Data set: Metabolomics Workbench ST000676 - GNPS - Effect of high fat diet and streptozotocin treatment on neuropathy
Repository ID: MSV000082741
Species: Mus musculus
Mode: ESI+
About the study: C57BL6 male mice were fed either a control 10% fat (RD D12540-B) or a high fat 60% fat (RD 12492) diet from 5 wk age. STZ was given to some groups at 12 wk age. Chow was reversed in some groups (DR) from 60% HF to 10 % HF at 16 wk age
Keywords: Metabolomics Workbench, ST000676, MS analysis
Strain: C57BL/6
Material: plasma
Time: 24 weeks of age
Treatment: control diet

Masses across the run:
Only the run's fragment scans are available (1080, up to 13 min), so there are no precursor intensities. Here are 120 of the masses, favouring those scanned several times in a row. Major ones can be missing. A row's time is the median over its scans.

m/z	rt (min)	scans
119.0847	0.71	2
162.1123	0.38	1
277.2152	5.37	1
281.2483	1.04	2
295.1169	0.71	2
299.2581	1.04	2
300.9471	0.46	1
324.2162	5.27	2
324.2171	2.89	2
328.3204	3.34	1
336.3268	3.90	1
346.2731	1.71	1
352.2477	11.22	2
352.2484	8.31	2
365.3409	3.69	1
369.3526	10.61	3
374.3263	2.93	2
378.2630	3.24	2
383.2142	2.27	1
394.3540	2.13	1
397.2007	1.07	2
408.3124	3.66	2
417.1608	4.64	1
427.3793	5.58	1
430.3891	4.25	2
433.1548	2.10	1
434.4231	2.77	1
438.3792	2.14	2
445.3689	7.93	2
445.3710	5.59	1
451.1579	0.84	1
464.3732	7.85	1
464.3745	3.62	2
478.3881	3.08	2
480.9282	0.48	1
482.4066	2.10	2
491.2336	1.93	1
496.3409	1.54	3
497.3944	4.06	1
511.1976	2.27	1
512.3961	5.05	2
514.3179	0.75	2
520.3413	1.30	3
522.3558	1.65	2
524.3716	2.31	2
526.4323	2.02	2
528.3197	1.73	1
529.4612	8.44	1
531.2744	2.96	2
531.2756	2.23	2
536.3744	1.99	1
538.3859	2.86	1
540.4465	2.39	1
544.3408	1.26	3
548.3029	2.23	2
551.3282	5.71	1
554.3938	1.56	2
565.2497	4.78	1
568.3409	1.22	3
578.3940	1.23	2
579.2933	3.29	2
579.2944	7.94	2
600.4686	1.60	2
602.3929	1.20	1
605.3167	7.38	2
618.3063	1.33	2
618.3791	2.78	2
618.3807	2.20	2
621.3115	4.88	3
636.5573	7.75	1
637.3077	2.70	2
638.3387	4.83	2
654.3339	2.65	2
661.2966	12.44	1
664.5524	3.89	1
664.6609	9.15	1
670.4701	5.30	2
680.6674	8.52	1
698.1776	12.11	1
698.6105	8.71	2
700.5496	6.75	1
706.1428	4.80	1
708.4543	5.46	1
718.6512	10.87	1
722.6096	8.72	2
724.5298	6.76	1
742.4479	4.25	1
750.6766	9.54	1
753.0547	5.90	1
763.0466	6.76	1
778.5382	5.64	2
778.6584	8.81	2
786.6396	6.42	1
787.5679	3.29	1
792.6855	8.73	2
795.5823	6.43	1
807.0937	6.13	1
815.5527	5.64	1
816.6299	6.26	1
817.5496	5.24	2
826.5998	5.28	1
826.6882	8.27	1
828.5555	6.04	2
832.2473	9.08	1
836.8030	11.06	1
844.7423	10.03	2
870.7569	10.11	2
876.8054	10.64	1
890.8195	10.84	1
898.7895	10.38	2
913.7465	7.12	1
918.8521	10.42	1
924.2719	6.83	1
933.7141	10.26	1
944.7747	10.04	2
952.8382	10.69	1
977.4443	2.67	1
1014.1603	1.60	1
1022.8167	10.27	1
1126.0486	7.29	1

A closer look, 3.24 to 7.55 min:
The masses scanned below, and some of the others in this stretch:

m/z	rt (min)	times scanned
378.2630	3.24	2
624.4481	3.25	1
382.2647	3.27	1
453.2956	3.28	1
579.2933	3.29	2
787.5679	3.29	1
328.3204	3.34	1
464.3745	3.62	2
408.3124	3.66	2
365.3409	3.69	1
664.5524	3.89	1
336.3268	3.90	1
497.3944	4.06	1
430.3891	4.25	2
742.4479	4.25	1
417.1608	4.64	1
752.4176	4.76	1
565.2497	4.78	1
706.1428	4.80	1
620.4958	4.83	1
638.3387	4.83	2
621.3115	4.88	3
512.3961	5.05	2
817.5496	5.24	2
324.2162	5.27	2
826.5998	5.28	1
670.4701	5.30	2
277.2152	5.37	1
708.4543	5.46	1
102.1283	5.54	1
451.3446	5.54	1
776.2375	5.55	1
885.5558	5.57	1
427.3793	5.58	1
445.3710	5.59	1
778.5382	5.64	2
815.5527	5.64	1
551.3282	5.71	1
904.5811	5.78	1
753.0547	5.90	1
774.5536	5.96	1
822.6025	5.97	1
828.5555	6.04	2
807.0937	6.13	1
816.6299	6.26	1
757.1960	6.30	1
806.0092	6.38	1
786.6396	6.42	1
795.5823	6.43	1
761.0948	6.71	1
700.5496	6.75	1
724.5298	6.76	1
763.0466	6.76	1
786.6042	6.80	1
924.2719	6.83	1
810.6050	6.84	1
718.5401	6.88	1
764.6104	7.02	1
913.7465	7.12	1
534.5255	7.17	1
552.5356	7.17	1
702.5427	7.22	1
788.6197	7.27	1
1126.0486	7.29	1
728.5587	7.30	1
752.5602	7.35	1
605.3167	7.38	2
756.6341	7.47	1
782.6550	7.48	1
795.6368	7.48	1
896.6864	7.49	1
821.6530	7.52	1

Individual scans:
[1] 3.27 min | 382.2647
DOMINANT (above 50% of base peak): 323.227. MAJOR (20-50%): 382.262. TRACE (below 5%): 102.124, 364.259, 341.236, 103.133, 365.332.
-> Unassigned.

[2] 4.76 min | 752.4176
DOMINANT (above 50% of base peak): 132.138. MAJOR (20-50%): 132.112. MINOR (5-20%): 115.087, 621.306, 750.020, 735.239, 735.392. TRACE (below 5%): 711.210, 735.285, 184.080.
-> Low-mass fragments fit 132.138 C7H18NO+, 132.112 C5H14N3O+, 115.087 C5H11N2O+.

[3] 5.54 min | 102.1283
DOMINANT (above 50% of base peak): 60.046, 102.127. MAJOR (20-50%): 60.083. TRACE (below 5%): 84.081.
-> Ion formula probably C6H16N+.

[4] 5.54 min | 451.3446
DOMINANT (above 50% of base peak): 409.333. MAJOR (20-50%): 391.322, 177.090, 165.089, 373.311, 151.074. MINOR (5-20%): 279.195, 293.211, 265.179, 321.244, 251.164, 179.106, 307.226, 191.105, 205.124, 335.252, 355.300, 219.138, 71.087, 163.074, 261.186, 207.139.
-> Ion formula probably C27H47O5+. Estimated probability 0.63.
Annotated peaks:
m/z 151.074 C9H11O2+
m/z 163.074 C10H11O2+
m/z 177.090 C11H13O2+
m/z 179.106 C11H15O2+
m/z 207.139 C13H19O2+
m/z 219.138 C14H19O2+
m/z 251.164 C15H23O3+
m/z 261.186 C17H25O2+ loss of C10H22O3
m/z 265.179 C16H25O3+ loss of C11H22O2
m/z 279.195 C17H27O3+ loss of C10H20O2
m/z 293.211 C18H29O3+ loss of C9H18O2
m/z 307.226 C19H31O3+ loss of C8H16O2
m/z 321.244 C20H33O3+ loss of C7H14O2
m/z 355.300 C25H39O+
m/z 373.311 C25H41O2+ loss of C2H6O3
m/z 391.322 C25H43O3+ loss of C2H4O2
m/z 409.333 C25H45O4+ loss of C2H2O

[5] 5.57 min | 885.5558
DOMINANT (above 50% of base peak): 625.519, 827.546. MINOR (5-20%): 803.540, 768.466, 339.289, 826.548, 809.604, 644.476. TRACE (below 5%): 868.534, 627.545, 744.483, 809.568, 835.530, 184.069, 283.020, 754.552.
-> C47H82O13P+; most likely C47H81O13P as [M+H]+. No structure assigned. Estimated probability 0.79.
Annotated peaks:
m/z 339.289 C21H39O3+
m/z 803.540 C43H80O11P+ loss of C4H2O2

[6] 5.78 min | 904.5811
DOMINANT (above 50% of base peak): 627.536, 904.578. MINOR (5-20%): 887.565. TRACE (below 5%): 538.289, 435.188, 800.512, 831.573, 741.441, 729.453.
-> Tentatively the lipid PI 38:5 (C47H81O13P, [M+NH4]+). The selected precursor is its M+2 isotope peak. Estimated probability 0.55.

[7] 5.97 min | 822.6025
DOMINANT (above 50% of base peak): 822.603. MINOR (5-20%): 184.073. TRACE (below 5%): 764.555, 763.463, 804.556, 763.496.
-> Ion formula probably C47H85NO8P+. Estimated probability 0.85. Likely class: Glycerophospholipids.
Annotated peaks:
m/z 184.073 C5H15NO4P+
m/z 764.555 C44H79NO7P+ loss of C3H6O
m/z 822.603 C47H85NO8P+ precursor

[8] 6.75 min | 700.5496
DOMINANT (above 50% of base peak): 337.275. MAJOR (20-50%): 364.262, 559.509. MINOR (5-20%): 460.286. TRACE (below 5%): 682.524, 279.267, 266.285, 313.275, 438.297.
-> Ranked ion formulas (unconfirmed): C43H74NO6+, score 0.15.

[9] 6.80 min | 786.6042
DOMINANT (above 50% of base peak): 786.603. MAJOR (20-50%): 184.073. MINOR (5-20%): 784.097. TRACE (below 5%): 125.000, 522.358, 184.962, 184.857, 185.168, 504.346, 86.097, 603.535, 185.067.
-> phosphatidylcholine; PC 36:2; C44H84NO8P; [M+H]+.
Annotated peaks:
m/z 125.000 C2H6O4P+
m/z 184.073 C5H15NO4P+
m/z 504.346 C26H51NO6P+
m/z 522.358 C26H53NO7P+
m/z 786.603 C44H85NO8P+ precursor

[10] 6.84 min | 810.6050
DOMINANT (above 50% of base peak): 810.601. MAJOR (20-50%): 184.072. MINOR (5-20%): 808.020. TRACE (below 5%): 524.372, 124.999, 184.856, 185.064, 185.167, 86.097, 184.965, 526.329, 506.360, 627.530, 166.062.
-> Level 3: PC 38:4 | C46H84NO8P | [M+H]+. Sum composition; the individual chains are not resolved.
Annotated peaks:
m/z 86.097 C5H12N+
m/z 124.999 C2H6O4P+
m/z 184.072 C5H15NO4P+
m/z 524.372 C26H55NO7P+
m/z 526.329 C28H49NO6P+
m/z 810.601 C46H85NO8P+ precursor

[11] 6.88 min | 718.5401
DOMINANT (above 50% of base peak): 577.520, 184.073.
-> The ion is C39H77NO8P+. Estimated probability 0.99. Likely class: Glycerophospholipids.
Annotated peaks:
m/z 184.073 C5H15NO4P+
m/z 577.520 C37H69O4+ loss of C2H8NO4P

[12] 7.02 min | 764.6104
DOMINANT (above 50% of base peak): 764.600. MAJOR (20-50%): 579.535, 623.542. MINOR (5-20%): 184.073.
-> Tentatively the lipid PC 34:0 (C42H84NO8P, [M+H]+). The selected precursor is its M+2 isotope peak. Estimated probability 0.55.

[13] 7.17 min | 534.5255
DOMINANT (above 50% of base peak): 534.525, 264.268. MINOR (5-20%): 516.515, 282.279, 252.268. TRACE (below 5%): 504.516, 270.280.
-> The ion is C35H68NO2+. Estimated probability 1.00. Likely class: Sphingolipids.
Annotated peaks:
m/z 252.268 C17H34N+
m/z 264.268 C18H34N+
m/z 282.279 C18H36NO+
m/z 504.516 C34H66NO+ loss of CH2O
m/z 516.515 C35H66NO+ loss of H2O
m/z 534.525 C35H68NO2+ precursor

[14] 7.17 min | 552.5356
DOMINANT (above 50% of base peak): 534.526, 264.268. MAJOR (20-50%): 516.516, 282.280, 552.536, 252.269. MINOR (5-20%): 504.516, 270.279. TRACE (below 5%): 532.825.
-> [M+H]+ of Cer 18:1;O2/17:0, C35H69NO3 (rule-based lipid annotation). Double-bond positions are not determined.
Annotated peaks:
m/z 252.269 C17H34N+
m/z 264.268 C18H34N+
m/z 270.279 C17H36NO+
m/z 282.280 C18H36NO+
m/z 504.516 C34H66NO+ loss of CH4O2
m/z 516.516 C35H66NO+ loss of 2 H2O
m/z 534.526 C35H68NO2+ loss of H2O
m/z 552.536 C35H70NO3+ precursor

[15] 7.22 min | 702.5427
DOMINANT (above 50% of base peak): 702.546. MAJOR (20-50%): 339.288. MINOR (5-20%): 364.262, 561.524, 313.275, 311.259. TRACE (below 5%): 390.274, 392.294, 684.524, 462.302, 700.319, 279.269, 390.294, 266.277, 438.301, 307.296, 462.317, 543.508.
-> C39H77NO7P+; most likely C39H76NO7P as [M+H]+. No structure assigned. Estimated probability 1.00. Likely class: Glycerophospholipids.
Annotated peaks:
m/z 279.269 C19H35O+
m/z 311.259 C19H35O3+
m/z 313.275 C19H37O3+
m/z 339.288 C21H39O3+
m/z 392.294 C20H43NO4P+
m/z 561.524 C37H69O3+ loss of C2H8NO4P
m/z 702.546 C39H77NO7P+ precursor

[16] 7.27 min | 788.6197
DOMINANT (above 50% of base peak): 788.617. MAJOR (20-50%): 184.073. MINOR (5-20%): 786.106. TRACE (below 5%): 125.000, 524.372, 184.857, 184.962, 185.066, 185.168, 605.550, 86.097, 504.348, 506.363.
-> Fragments are those of a phosphatidylcholine. Mass fits PC 36:1, C44H86NO8P, as [M+H]+.
Annotated peaks:
m/z 86.097 C5H12N+
m/z 125.000 C2H6O4P+
m/z 184.073 C5H15NO4P+
m/z 524.372 C26H55NO7P+
m/z 605.550 C39H73O4+ loss of C5H14NO4P
m/z 788.617 C44H87NO8P+ precursor

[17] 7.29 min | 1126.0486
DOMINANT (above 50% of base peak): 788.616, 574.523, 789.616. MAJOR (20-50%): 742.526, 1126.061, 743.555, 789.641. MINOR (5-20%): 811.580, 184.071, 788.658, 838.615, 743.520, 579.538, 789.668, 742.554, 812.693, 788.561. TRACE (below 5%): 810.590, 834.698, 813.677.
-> Ion formula probably C70H138N2NaO6+. Another ion of the same compound would help confirm this. Much of the strong signal is not assigned to this ion.

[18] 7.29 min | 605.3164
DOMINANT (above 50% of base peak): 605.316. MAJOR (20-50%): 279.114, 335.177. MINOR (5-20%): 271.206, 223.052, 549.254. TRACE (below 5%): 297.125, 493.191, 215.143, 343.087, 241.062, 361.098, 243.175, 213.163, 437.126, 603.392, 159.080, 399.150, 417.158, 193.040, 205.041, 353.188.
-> [M+H]+ of C33H50O6P2. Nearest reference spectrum Bis (2,4-di-tert-butylphenyl) pentaerythritol diphosphite, CC(C)(C)c1ccc(OP2OCC3(CO2)COP(Oc2ccc(C(C)(C)C)cc2C(C)(C)C)OC3)c(C(C)(C)C)c1; the fit is partial, so an isomer is as likely.
Annotated peaks:
m/z 159.080 C11H11O+
m/z 213.163 C16H21+
m/z 215.143 C15H19O+
m/z 223.052 C11H12O3P+
m/z 243.175 C17H23O+
m/z 271.206 C19H27O+
m/z 279.114 C15H20O3P+
m/z 335.177 C19H28O3P+
m/z 605.316 C33H51O6P2+ precursor

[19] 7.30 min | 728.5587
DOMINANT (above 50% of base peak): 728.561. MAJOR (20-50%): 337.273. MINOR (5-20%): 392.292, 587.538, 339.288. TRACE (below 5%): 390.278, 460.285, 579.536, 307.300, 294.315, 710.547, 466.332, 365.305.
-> Tentatively the lipid PE O-36:3 (C41H78NO7P, [M+H]+). Estimated probability 0.52.
Annotated peaks:
m/z 294.315 C20H40N+
m/z 307.300 C21H39O+
m/z 337.273 C21H37O3+
m/z 339.288 C21H39O3+
m/z 460.285 C23H43NO6P+
m/z 579.536 C37H71O4+ loss of C4H8NO3P
m/z 587.538 C39H71O3+ loss of C2H8NO4P
m/z 728.561 C41H79NO7P+ precursor

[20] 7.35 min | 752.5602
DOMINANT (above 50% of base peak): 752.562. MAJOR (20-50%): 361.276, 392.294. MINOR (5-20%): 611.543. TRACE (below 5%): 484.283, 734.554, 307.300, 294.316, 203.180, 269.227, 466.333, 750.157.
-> [M+H]+ of PE O-38:5, C43H78NO7P. Estimated probability 0.99.
Annotated peaks:
m/z 294.316 C20H40N+
m/z 307.300 C21H39O+
m/z 484.283 C25H43NO6P+
m/z 611.543 C41H71O3+ loss of C2H8NO4P
m/z 752.562 C43H79NO7P+ precursor

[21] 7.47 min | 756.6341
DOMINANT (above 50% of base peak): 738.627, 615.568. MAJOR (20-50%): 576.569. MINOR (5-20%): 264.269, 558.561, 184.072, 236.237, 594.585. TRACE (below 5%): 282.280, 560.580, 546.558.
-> C44H86NO8+; most likely C44H85NO8 as [M+H]+. No structure assigned. Estimated probability 0.99. Likely class: Sphingolipids.
Annotated peaks:
m/z 236.237 C16H30N+
m/z 264.269 C18H34N+
m/z 558.561 C38H72NO+ loss of C6H14O7
m/z 576.569 C38H74NO2+ loss of C6H12O6
m/z 594.585 C38H76NO3+ loss of C6H10O5
m/z 615.568 C41H75O3+
m/z 738.627 C44H84NO7+ loss of H2O

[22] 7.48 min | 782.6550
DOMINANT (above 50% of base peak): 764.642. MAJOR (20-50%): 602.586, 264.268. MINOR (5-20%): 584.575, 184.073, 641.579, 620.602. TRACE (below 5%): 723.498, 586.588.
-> C46H88NO8+; most likely C46H87NO8 as [M+H]+. No structure assigned. Estimated probability 0.97. Likely class: Sphingolipids.
Annotated peaks:
m/z 264.268 C18H34N+
m/z 584.575 C40H74NO+ loss of C6H14O7
m/z 602.586 C40H76NO2+ loss of C6H12O6
m/z 764.642 C46H86NO7+ loss of H2O

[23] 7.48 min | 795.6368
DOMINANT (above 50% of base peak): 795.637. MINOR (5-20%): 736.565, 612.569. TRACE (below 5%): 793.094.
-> C44H89N2NaO6P+; most likely C44H89N2O6P as [M+Na]+. No structure assigned. Estimated probability 0.97. Likely class: Sphingolipids.
Annotated peaks:
m/z 736.565 C41H80NNaO6P+ loss of C3H9N
m/z 795.637 C44H89N2NaO6P+ precursor

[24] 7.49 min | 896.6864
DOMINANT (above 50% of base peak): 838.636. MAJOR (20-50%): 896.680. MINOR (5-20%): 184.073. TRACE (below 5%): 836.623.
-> Ion formula probably C49H95NNaO11+. Another ion of the same compound would help confirm this. Estimated probability 0.52.

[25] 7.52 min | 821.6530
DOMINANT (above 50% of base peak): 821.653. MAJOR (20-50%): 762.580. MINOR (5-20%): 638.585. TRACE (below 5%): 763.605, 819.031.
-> C46H91N2NaO6P+; most likely C46H91N2O6P as [M+Na]+. No structure assigned. Estimated probability 0.98. Likely class: Sphingolipids.
Annotated peaks:
m/z 762.580 C43H82NNaO6P+ loss of C3H9N
m/z 763.605 C43H85N2NaO5P+ loss of C3H6O
m/z 821.653 C46H91N2NaO6P+ precursor

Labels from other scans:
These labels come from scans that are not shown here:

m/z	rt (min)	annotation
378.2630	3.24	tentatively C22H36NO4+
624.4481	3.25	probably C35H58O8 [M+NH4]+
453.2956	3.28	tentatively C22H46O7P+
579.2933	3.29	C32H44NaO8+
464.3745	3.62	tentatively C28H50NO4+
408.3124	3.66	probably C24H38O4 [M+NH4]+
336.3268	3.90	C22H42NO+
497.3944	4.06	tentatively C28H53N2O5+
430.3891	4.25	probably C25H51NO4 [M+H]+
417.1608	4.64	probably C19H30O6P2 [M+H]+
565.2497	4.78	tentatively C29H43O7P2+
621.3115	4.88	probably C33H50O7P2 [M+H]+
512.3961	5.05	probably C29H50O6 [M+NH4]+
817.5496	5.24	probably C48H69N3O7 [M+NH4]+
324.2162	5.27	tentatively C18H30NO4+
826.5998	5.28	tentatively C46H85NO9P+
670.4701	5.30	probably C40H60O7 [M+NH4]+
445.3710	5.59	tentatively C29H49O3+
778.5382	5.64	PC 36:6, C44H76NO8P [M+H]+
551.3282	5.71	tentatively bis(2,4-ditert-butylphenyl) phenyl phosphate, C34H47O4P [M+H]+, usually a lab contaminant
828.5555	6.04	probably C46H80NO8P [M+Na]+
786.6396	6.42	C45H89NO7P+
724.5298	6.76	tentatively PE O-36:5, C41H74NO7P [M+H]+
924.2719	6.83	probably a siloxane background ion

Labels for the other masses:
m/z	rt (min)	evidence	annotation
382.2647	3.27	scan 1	no label
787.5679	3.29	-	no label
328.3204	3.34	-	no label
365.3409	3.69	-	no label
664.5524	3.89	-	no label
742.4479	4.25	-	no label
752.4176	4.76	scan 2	no label
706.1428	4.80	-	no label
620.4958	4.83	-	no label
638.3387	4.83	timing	probably [M+NH4]+ of the molecule that gives 621.3115 (C33H50O7P2)
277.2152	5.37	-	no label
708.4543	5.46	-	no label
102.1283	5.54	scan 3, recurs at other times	tentatively C6H16N+ (perhaps background, or a peak's tail)
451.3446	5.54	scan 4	tentatively C27H47O5+
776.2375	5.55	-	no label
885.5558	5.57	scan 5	probably C47H81O13P [M+H]+
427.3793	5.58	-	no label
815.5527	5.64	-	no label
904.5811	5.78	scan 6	perhaps an isotope peak of C47H85NO13P+
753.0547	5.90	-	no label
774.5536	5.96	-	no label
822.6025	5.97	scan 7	tentatively C47H85NO8P+
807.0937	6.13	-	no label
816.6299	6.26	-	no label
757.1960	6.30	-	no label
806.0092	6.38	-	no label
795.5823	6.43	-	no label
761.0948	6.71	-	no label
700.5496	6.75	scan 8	no label
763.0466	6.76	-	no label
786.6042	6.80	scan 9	PC 36:2, C44H84NO8P [M+H]+
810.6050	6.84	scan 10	PC 38:4, C46H84NO8P [M+H]+
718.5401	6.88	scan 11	C39H77NO8P+
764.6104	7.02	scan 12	perhaps an isotope peak of C42H85NO8P+
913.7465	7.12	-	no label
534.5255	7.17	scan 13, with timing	probably [M+H-H2O]+ of the molecule that gives 552.5356 (Cer 18:1;O2/17:0)
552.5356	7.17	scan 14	Cer 18:1;O2/17:0, C35H69NO3 [M+H]+
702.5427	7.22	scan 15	probably C39H76NO7P [M+H]+
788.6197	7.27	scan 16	PC 36:1, C44H86NO8P [M+H]+
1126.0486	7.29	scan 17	tentatively C70H138N2NaO6+ (the spectrum may be mixed)
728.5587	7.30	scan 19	tentatively PE O-36:3, C41H78NO7P [M+H]+
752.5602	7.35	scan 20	PE O-38:5, C43H78NO7P [M+H]+
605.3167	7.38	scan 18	tentatively Bis (2,4-di-tert-butylphenyl) pentaerythritol diphosphite or an isomer, C33H50O6P2 [M+H]+, usually a lab contaminant
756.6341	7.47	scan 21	probably C44H85NO8 [M+H]+
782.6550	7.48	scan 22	probably C46H87NO8 [M+H]+
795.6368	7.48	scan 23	probably C44H89N2O6P [M+Na]+
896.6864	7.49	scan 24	tentatively C49H95NNaO11+
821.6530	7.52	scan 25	probably C46H91N2O6P [M+Na]+

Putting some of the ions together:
- At 4.88 min, 2 masses probably come from one molecule, C33H50O7P2: 621.3115 [M+H]+ and 638.3387 [M+NH4]+.
- At 7.17 min, 2 masses probably come from one molecule, Cer 18:1;O2/17:0 (C35H69NO3): 552.5356 [M+H]+ and 534.5255 [M+H-H2O]+.